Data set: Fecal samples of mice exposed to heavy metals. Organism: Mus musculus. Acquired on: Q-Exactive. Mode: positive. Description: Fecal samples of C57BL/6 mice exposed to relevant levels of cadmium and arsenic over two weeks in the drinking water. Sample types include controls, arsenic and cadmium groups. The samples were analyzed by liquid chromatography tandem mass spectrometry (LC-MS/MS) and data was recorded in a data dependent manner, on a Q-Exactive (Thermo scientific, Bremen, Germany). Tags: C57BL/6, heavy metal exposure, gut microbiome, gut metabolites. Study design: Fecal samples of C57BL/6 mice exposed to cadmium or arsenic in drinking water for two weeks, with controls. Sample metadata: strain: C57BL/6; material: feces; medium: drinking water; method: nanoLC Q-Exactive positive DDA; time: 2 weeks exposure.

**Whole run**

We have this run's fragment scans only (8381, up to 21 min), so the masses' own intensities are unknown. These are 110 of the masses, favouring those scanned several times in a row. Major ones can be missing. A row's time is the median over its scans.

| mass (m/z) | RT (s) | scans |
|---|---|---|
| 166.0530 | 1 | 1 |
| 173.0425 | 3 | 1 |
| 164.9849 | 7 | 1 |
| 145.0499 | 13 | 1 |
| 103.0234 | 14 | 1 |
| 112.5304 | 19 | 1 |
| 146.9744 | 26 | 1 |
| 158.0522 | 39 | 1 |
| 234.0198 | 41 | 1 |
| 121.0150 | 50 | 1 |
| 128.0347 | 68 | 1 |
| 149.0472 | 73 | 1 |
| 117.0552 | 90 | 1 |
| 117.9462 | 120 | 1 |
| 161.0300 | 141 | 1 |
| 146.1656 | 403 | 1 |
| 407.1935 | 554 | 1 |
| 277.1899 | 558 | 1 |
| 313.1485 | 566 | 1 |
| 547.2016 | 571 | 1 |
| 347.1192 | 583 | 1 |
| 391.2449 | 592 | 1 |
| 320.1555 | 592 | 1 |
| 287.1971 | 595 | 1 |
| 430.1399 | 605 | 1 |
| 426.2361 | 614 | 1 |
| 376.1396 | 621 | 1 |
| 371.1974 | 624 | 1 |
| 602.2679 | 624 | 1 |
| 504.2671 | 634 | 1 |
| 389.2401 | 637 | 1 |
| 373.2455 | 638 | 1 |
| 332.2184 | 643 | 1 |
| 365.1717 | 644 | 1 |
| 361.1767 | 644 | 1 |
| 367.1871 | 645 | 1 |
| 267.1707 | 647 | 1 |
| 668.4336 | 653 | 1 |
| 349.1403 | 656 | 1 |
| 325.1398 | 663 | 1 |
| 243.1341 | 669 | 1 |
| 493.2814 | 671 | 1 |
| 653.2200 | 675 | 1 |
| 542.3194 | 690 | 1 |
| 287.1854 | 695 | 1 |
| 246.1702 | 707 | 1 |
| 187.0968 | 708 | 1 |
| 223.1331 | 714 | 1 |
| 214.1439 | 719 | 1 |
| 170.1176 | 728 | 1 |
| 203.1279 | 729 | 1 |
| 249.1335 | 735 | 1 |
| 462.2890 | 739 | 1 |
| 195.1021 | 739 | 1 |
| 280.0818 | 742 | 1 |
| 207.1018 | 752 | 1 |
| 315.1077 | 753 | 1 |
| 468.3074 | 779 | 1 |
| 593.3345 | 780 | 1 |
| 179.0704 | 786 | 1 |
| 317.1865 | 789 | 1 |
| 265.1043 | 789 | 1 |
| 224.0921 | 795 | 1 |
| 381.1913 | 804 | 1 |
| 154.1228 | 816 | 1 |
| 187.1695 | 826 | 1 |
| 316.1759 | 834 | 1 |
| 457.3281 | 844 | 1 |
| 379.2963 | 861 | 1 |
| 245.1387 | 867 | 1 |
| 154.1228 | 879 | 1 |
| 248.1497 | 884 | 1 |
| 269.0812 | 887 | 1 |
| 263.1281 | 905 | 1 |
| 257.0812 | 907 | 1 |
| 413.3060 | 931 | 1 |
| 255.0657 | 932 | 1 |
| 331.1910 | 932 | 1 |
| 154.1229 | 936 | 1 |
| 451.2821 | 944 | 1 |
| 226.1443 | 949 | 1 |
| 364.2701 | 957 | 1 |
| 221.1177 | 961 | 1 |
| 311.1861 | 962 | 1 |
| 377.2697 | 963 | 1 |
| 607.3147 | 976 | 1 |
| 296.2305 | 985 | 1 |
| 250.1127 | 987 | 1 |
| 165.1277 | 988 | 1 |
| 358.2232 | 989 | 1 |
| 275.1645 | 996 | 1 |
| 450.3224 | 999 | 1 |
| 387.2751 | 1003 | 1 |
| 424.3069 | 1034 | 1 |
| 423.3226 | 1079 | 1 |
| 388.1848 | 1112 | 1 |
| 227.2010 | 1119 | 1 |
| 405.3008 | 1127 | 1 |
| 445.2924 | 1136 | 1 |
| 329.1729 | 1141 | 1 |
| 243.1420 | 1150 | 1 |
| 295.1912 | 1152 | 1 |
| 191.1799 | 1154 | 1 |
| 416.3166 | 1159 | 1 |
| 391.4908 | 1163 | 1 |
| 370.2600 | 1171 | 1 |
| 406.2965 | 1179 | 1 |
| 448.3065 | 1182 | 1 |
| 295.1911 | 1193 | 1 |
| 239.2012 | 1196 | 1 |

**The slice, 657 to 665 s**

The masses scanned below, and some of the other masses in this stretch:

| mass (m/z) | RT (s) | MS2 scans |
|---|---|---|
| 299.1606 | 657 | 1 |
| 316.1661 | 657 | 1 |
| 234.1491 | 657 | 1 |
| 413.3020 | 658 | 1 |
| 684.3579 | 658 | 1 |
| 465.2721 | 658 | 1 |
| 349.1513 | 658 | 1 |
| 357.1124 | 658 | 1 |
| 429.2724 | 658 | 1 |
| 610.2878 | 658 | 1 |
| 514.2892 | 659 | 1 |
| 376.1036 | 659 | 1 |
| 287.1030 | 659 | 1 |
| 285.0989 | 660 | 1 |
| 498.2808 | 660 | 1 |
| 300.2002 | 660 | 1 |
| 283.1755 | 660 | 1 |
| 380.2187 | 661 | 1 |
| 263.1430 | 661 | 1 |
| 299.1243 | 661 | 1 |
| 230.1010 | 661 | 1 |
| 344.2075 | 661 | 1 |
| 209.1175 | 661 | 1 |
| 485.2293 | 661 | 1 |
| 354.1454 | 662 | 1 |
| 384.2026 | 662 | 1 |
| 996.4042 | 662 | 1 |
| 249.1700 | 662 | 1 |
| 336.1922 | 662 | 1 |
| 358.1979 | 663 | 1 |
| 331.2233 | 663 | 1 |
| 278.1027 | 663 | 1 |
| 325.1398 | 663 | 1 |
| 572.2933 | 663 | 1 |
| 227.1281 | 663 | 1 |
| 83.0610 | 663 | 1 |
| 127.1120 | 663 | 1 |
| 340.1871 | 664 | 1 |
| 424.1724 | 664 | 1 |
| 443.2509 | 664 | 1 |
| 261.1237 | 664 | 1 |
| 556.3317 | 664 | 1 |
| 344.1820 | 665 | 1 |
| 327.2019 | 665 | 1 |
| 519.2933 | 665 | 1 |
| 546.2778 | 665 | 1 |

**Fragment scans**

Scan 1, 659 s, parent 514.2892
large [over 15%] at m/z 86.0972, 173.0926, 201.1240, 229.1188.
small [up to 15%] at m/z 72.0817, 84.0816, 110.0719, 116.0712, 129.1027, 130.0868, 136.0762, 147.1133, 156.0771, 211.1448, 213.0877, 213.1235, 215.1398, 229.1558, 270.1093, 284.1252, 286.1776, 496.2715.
Fragments with one fitting formula: 173.0926 C7H13N2O3+, 86.0972 C5H12N+.

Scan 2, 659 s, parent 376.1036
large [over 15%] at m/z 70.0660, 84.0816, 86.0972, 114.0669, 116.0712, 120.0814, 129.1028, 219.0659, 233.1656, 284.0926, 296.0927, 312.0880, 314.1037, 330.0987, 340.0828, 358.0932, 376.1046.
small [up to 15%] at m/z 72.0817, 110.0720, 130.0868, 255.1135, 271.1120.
Composition C18H18NO8+; not identified further.
Fragment ions: 376.1046 precursor | 358.0932 C18H16NO7+ | 340.0828 C18H14NO6+ | 330.0987 C17H16NO6+ | 314.1037 C17H16NO5+ | 312.0880 C17H14NO5+ | 296.0927 C17H14NO4+ | 284.0926 C16H14NO4+ | 219.0659 C12H11O4+ | 130.0868 C6H12NO2+ | 120.0814 C8H10N+ | 116.0712 C5H10NO2+ | 84.0816 C5H10N+ | 72.0817 C4H10N+ | 70.0660 C4H8N+

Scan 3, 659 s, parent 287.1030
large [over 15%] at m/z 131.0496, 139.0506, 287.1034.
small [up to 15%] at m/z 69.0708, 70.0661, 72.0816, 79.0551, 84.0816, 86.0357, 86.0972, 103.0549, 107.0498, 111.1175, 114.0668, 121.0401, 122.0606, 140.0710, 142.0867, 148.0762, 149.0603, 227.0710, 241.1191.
Level 4: C15H14N2O4 | [M+H]+.
Fragment ions: 287.1034 precursor | 227.0710 C14H11O3+ | 149.0603 C9H9O2+ | 148.0762 C9H10NO+ | 140.0710 C7H10NO2+ | 139.0506 C6H7N2O2+ | 131.0496 C9H7O+ | 122.0606 C7H8NO+ | 121.0401 C6H5N2O+ | 107.0498 C7H7O+ | 103.0549 C8H7+ | 84.0816 C5H10N+ | 79.0551 C6H7+ | 70.0661 C4H8N+ | 69.0708 C5H9+

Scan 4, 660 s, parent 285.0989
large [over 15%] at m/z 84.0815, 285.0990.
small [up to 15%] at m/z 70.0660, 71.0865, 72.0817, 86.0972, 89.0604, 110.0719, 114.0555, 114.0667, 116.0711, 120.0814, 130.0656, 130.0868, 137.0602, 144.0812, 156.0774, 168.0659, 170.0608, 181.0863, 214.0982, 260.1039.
Fragments with one fitting formula: 144.0812 C10H10N+, 130.0868 C6H12NO2+, 130.0656 C9H8N+, 120.0814 C8H10N+, 116.0711 C5H10NO2+, 114.0667 C4H8N3O+, 114.0555 C5H8NO2+, 110.0719 C5H8N3+, 89.0604 C4H9O2+, 86.0972 C5H12N+, 84.0815 C5H10N+, 72.0817 C4H10N+, 71.0865 C5H11+, 70.0660 C4H8N+.

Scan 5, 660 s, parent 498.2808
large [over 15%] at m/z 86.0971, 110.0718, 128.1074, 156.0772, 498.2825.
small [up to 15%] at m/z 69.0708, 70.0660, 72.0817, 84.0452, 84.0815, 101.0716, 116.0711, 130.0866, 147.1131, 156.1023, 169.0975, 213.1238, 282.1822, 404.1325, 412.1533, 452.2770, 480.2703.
Formula candidates: C24H40N3O8+, score 0.28. Fragments with one fitting formula: 156.0772 C6H10N3O2+, 128.1074 C7H14NO+, 110.0718 C5H8N3+, 101.0716 C4H9N2O+, 86.0971 C5H12N+, 84.0815 C5H10N+, 84.0452 C4H6NO+, 70.0660 C4H8N+.

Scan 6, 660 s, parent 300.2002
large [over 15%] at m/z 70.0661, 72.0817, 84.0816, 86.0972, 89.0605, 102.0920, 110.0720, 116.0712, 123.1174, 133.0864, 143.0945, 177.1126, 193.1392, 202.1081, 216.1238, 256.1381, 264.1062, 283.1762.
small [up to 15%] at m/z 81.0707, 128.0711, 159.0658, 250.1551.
Fragments with one fitting formula: 128.0711 C6H10NO2+, 123.1174 C9H15+, 116.0712 C5H10NO2+, 102.0920 C5H12NO+, 89.0605 C4H9O2+, 86.0972 C5H12N+, 84.0816 C5H10N+, 81.0707 C6H9+, 72.0817 C4H10N+, 70.0661 C4H8N+.

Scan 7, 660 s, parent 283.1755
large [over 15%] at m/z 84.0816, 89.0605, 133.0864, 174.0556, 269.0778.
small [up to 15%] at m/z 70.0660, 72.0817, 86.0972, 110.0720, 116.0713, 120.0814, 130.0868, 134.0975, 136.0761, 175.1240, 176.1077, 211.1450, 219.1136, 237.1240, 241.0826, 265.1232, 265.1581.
Fragments with one fitting formula: 133.0864 C6H13O3+, 130.0868 C6H12NO2+, 120.0814 C8H10N+, 116.0713 C5H10NO2+, 110.0720 C5H8N3+, 89.0605 C4H9O2+, 86.0972 C5H12N+, 84.0816 C5H10N+, 72.0817 C4H10N+, 70.0660 C4H8N+.

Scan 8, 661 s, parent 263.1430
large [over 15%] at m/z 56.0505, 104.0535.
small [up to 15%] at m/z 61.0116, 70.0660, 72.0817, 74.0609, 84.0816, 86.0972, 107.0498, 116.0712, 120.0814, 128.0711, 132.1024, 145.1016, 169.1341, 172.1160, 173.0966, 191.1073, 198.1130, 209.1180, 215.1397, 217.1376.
Likely formula C11H22N2O3S ([M+H]+, ion C11H23N2O3S+). Class: Carboxylic acids and derivatives.
Fragment ions: 217.1376 C10H21N2OS+ | 215.1397 C10H19N2O3+ | 172.1160 C9H18NS+ | 132.1024 C6H14NO2+ | 104.0535 C4H10NS+ | 86.0972 C5H12N+ | 74.0609 C3H8NO+ | 61.0116 C2H5S+ | 56.0505 C3H6N+

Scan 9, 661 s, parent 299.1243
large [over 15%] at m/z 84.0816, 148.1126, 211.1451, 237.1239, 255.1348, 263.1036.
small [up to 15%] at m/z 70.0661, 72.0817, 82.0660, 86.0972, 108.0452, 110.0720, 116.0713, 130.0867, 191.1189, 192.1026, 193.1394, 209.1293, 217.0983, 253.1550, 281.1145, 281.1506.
Ion formula probably C13H19N2O6+.
Candidates for C13H18N2O6 [M+H]+, with the chance of each: 1-(1H-benzimidazol-2-yl)hexane-1,2,3,4,5,6-hexol, OCC(O)C(O)C(O)C(O)C(O)c1nc2ccccc2[nH]1: 9% | Bengazole Z, CC(O)C(O)C(O)CC(O)c1coc(Cc2cnco2)n1: 9% | CC(NCC(O)COc1cccc(N)c1C(=O)O)C(=O)O (in silico): 4% | none of these: 78%
Fragment ions: 281.1145 C13H17N2O5+ | 263.1036 C13H15N2O4+ | 255.1348 C12H19N2O4+ | 237.1239 C12H17N2O3+ | 217.0983 C12H13N2O2+ | 211.1451 C11H19N2O2+ | 209.1293 C11H17N2O2+ | 192.1026 C11H14NO2+ | 191.1189 C11H15N2O+ | 148.1126 C10H14N+ | 130.0867 C6H12NO2+ | 116.0713 C5H10NO2+ | 108.0452 C6H6NO+ | 86.0972 C5H12N+ | 84.0816 C5H10N+ | 82.0660 C5H8N+ | 72.0817 C4H10N+ | 70.0661 C4H8N+

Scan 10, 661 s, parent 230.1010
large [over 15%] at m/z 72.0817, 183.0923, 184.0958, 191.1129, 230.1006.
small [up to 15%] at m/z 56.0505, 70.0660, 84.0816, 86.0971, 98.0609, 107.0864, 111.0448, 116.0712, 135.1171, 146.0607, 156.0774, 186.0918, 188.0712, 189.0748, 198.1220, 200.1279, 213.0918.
Precursor loses CH2O2 to 184.0958. Fragments with one fitting formula: 116.0712 C5H10NO2+, 86.0971 C5H12N+, 84.0816 C5H10N+, 72.0817 C4H10N+, 70.0660 C4H8N+.

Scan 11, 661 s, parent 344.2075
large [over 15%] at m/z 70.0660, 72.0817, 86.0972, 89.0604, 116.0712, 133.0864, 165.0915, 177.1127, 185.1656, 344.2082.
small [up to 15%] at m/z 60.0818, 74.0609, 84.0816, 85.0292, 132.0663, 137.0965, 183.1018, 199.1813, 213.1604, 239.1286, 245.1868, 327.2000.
Likely formula C17H29NO6 ([M+H]+, ion C17H30NO6+).
Fragment ions: 344.2082 precursor | 239.1286 C13H19O4+ | 183.1018 C10H15O3+ | 177.1127 C8H17O4+ | 165.0915 C10H13O2+ | 137.0965 C9H13O+ | 133.0864 C6H13O3+ | 132.0663 C5H10NO3+ | 116.0712 C5H10NO2+ | 89.0604 C4H9O2+ | 86.0972 C5H12N+ | 85.0292 C4H5O2+ | 84.0816 C5H10N+ | 74.0609 C3H8NO+ | 72.0817 C4H10N+ | 70.0660 C4H8N+ | 60.0818 C3H10N+

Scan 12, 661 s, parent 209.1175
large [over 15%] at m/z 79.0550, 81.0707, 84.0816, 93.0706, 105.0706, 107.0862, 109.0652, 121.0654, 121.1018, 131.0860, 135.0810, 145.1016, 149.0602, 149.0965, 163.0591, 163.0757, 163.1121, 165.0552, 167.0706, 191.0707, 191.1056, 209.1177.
Precursor loses C3H6 to 167.0706, C2H6O to 163.0757, C2H4O2 to 149.0965, CH2O2 + H2O to 145.1016. Fragments with one fitting formula: 145.1016 C11H13+, 135.0810 C9H11O+, 131.0860 C10H11+, 121.1018 C9H13+, 121.0654 C8H9O+, 109.0652 C7H9O+, 107.0862 C8H11+, 105.0706 C8H9+, 93.0706 C7H9+, 84.0816 C5H10N+, 81.0707 C6H9+, 79.0550 C6H7+.

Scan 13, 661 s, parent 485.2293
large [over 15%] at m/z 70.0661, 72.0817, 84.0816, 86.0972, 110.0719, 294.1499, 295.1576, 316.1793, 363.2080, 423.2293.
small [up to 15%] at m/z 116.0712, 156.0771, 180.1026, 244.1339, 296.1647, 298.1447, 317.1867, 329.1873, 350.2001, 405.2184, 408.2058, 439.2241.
Ion formula probably C26H33N2O7+.
Fragment ions: 439.2241 C25H31N2O5+ | 423.2293 C25H31N2O4+ | 405.2184 C25H29N2O3+ | 363.2080 C23H27N2O2+ | 350.2001 C22H26N2O2+• | 329.1873 C19H25N2O3+ | 317.1867 C18H25N2O3+ | 316.1793 C18H24N2O3+• | 298.1447 C18H20NO3+ | 295.1576 C19H21NO2+• | 294.1499 C19H20NO2+ | 244.1339 C15H18NO2+ | 180.1026 C10H14NO2+ | 116.0712 C5H10NO2+ | 86.0972 C5H12N+ | 84.0816 C5H10N+ | 72.0817 C4H10N+ | 70.0661 C4H8N+

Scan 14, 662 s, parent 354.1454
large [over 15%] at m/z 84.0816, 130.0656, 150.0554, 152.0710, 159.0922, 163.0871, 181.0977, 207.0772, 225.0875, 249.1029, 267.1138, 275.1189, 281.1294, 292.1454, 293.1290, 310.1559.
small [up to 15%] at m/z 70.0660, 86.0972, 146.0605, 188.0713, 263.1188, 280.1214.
Likely formula C19H19N3O4 ([M+H]+, ion C19H20N3O4+).
Candidates for C19H19N3O4 [M+H]+, with the chance of each: Cc1ncc(CO)c(C2NC(C(=O)O)Cc3c2[nH]c2ccccc32)c1O: 46% | Cc1ncc(CO)c(C=NC(Cc2c[nH]c3ccccc23)C(=O)O)c1O: 9% | O=C(O)C1=CC(=CC=NC(Cc2c[nH]c3ccccc23)C(=O)O)CCN1: 3% | none of these: 42%
Fragment ions: 310.1559 C18H20N3O2+ | 293.1290 C18H17N2O2+ | 292.1454 C18H18N3O+ | 281.1294 C17H17N2O2+ | 275.1189 C18H15N2O+ | 267.1138 C16H15N2O2+ | 263.1188 C17H15N2O+ | 249.1029 C16H13N2O+ | 225.0875 C10H13N2O4+ | 207.0772 C10H11N2O3+ | 188.0713 C11H10NO2+ | 181.0977 C9H13N2O2+ | 163.0871 C9H11N2O+ | 159.0922 C10H11N2+ | 152.0710 C8H10NO2+ | 150.0554 C8H8NO2+ | 146.0605 C9H8NO+ | 130.0656 C9H8N+ | 86.0972 C5H12N+ | 84.0816 C5H10N+ | 70.0660 C4H8N+

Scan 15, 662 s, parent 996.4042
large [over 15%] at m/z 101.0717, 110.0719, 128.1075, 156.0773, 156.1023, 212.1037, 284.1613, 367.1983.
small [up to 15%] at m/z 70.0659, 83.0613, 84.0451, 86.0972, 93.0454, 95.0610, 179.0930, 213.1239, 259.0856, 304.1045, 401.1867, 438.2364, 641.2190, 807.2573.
Fragments with one fitting formula: 156.0773 C6H10N3O2+, 128.1075 C7H14NO+, 110.0719 C5H8N3+, 101.0717 C4H9N2O+, 93.0454 C5H5N2+, 86.0972 C5H12N+, 84.0451 C4H6NO+, 83.0613 C4H7N2+.

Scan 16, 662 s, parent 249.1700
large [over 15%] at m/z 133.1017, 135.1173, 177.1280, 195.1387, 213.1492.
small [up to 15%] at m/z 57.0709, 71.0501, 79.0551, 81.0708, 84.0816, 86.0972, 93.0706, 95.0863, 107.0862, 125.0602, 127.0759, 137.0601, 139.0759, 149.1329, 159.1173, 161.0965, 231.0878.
Precursor loses 2 H2O to 213.1492, 3 H2O to 195.1387. Fragments with one fitting formula: 86.0972 C5H12N+, 84.0816 C5H10N+, 71.0501 C4H7O+.

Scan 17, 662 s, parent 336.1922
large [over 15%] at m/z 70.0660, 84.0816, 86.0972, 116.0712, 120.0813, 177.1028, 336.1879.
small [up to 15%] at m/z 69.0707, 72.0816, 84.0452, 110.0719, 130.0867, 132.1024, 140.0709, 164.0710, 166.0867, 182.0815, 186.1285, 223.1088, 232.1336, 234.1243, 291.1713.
[M+H]+ of C17H25N3O4; a weak lead is Leu-Gly-Phe, CC(C)CC(N)C(=O)NCC(=O)NC(Cc1ccccc1)C(=O)O or something close to it.
Candidates for C17H25N3O4 [M+H]+, with the chance of each: Leu-Gly-Phe, CC(C)CC(N)C(=O)NCC(=O)NC(Cc1ccccc1)C(=O)O: 7% | Ile-Gly-Phe, CCC(C)C(N)C(=O)NCC(=O)NC(Cc1ccccc1)C(=O)O: 6% | Gly-Leu-Phe, CC(C)CC(NC(=O)CN)C(=O)NC(Cc1ccccc1)C(=O)O: 5% | none of these: 82%
Fragment ions: 291.1713 C16H23N2O3+ | 234.1243 C12H16N3O2+ | 232.1336 C14H18NO2+ | 223.1088 C11H15N2O3+ | 186.1285 C13H16N+ | 182.0815 C9H12NO3+ | 177.1028 C10H13N2O+ | 166.0867 C9H12NO2+ | 164.0710 C9H10NO2+ | 140.0709 C7H10NO2+ | 132.1024 C6H14NO2+ | 130.0867 C6H12NO2+ | 120.0813 C8H10N+ | 116.0712 C5H10NO2+ | 110.0719 C5H8N3+ | 86.0972 C5H12N+ | 84.0816 C5H10N+ | 84.0452 C4H6NO+ | 72.0816 C4H10N+ | 70.0660 C4H8N+ | 69.0707 C5H9+

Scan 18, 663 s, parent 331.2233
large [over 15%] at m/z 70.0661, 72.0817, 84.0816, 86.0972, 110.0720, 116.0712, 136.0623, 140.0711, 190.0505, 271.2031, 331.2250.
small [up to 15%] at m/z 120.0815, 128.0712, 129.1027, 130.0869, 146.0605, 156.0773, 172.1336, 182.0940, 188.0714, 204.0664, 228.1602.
Formula candidates: C16H31N2O5+, score 0.34. Precursor loses C2H4O2 to 271.2031. Fragments with one fitting formula: 140.0711 C7H10NO2+, 136.0623 C5H6N5+, 130.0869 C6H12NO2+, 129.1027 C6H13N2O+, 128.0712 C6H10NO2+, 120.0815 C8H10N+, 116.0712 C5H10NO2+, 110.0720 C5H8N3+, 86.0972 C5H12N+, 84.0816 C5H10N+, 72.0817 C4H10N+, 70.0661 C4H8N+.

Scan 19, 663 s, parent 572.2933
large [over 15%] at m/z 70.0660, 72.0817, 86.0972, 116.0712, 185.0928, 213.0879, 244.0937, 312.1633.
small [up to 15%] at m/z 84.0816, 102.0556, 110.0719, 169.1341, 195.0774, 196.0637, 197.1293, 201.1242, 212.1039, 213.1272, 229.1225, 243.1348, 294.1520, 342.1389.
Likely formula C25H41N5O10 ([M+H]+, ion C25H42N5O10+). Class: Polypeptides.
Fragment ions: 312.1633 C22H20N2+• | 244.0937 C9H14N3O5+ | 243.1348 C11H19N2O4+ | 213.1272 C13H15N3+• | 213.0879 C9H13N2O4+ | 212.1039 C9H14N3O3+ | 201.1242 C9H17N2O3+ | 197.1293 C10H17N2O2+ | 196.0637 C10H6N5+ | 195.0774 C9H11N2O3+ | 185.0928 C8H13N2O3+ | 169.1341 C9H17N2O+ | 116.0712 C5H10NO2+ | 110.0719 C5H8N3+ | 102.0556 C4H8NO2+ | 86.0972 C5H12N+ | 84.0816 C5H10N+ | 72.0817 C4H10N+ | 70.0660 C4H8N+

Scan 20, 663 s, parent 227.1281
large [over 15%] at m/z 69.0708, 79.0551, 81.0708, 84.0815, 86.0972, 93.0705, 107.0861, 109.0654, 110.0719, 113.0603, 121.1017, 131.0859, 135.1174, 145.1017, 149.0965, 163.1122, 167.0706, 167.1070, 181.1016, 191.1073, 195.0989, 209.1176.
Precursor loses H2O to 209.1176, 2 H2O to 191.1073, CH2O2 + H2O to 163.1122, C6H10O4 to 81.0708. Fragments with one fitting formula: 135.1174 C10H15+, 121.1017 C9H13+, 113.0603 C6H9O2+, 110.0719 C5H8N3+, 109.0654 C7H9O+, 107.0861 C8H11+, 93.0705 C7H9+, 86.0972 C5H12N+, 84.0815 C5H10N+, 81.0708 C6H9+, 79.0551 C6H7+, 69.0708 C5H9+.

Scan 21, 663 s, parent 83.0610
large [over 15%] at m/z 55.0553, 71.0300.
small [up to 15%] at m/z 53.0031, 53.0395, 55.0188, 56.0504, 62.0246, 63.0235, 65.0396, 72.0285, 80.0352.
Likely formula C4H6N2 ([M+H]+, ion C4H7N2+).

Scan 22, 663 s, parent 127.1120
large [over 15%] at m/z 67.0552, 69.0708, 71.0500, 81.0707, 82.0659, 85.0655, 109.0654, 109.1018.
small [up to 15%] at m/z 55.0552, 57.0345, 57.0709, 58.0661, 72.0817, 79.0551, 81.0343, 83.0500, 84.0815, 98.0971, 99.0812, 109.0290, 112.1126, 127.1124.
Likely formula C8H14O ([M+H]+, ion C8H15O+).
Fragment ions: 127.1124 precursor | 109.1018 C8H13+ | 99.0812 C6H11O+ | 85.0655 C5H9O+ | 83.0500 C5H7O+ | 81.0707 C6H9+ | 79.0551 C6H7+ | 71.0500 C4H7O+ | 69.0708 C5H9+ | 67.0552 C5H7+ | 57.0709 C4H9+ | 57.0345 C3H5O+ | 55.0552 C4H7+

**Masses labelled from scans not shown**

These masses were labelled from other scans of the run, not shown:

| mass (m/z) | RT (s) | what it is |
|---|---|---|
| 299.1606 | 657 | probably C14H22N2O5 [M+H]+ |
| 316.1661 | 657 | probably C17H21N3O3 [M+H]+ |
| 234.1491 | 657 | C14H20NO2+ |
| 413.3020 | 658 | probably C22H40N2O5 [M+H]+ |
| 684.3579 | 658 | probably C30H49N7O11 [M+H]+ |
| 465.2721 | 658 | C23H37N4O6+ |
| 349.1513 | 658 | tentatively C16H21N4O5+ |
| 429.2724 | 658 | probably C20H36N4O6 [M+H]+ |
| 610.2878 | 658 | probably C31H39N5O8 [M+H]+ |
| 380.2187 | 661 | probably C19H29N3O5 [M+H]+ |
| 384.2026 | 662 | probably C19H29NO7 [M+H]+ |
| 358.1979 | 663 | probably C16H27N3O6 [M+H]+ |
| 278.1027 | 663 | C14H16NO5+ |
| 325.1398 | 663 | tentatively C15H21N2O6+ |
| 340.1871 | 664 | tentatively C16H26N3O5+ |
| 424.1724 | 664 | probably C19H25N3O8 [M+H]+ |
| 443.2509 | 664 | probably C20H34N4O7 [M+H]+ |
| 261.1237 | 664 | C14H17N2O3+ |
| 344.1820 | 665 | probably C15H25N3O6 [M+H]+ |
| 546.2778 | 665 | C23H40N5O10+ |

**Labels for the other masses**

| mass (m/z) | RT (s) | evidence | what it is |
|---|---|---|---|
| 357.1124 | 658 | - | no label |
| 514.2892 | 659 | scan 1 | no label |
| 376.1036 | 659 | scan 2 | C18H18NO8+ |
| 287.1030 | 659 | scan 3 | probably C15H14N2O4 [M+H]+ |
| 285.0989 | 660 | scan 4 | no label |
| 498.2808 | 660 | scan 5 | no label |
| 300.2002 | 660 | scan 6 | no label |
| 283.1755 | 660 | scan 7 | no label |
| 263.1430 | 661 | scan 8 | probably C11H22N2O3S [M+H]+ |
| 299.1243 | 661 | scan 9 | tentatively C13H19N2O6+ |
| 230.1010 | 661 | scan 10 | no label |
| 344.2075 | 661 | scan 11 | probably C17H29NO6 [M+H]+ |
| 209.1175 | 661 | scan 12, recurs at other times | no label (perhaps background, or a peak's tail) |
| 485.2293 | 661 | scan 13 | tentatively C26H33N2O7+ |
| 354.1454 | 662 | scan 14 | probably C19H19N3O4 [M+H]+ |
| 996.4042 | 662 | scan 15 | no label |
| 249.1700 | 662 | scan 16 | no label |
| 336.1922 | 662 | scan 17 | tentatively Leu-Gly-Phe or an isomer, C17H25N3O4 [M+H]+ |
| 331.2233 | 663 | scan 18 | no label |
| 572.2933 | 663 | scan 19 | probably C25H41N5O10 [M+H]+ |
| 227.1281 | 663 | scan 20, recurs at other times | no label (perhaps background, or a peak's tail) |
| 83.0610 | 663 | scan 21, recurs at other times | probably C4H6N2 [M+H]+ (perhaps background, or a peak's tail) |
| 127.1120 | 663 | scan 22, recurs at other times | probably C8H14O [M+H]+ (perhaps background, or a peak's tail) |
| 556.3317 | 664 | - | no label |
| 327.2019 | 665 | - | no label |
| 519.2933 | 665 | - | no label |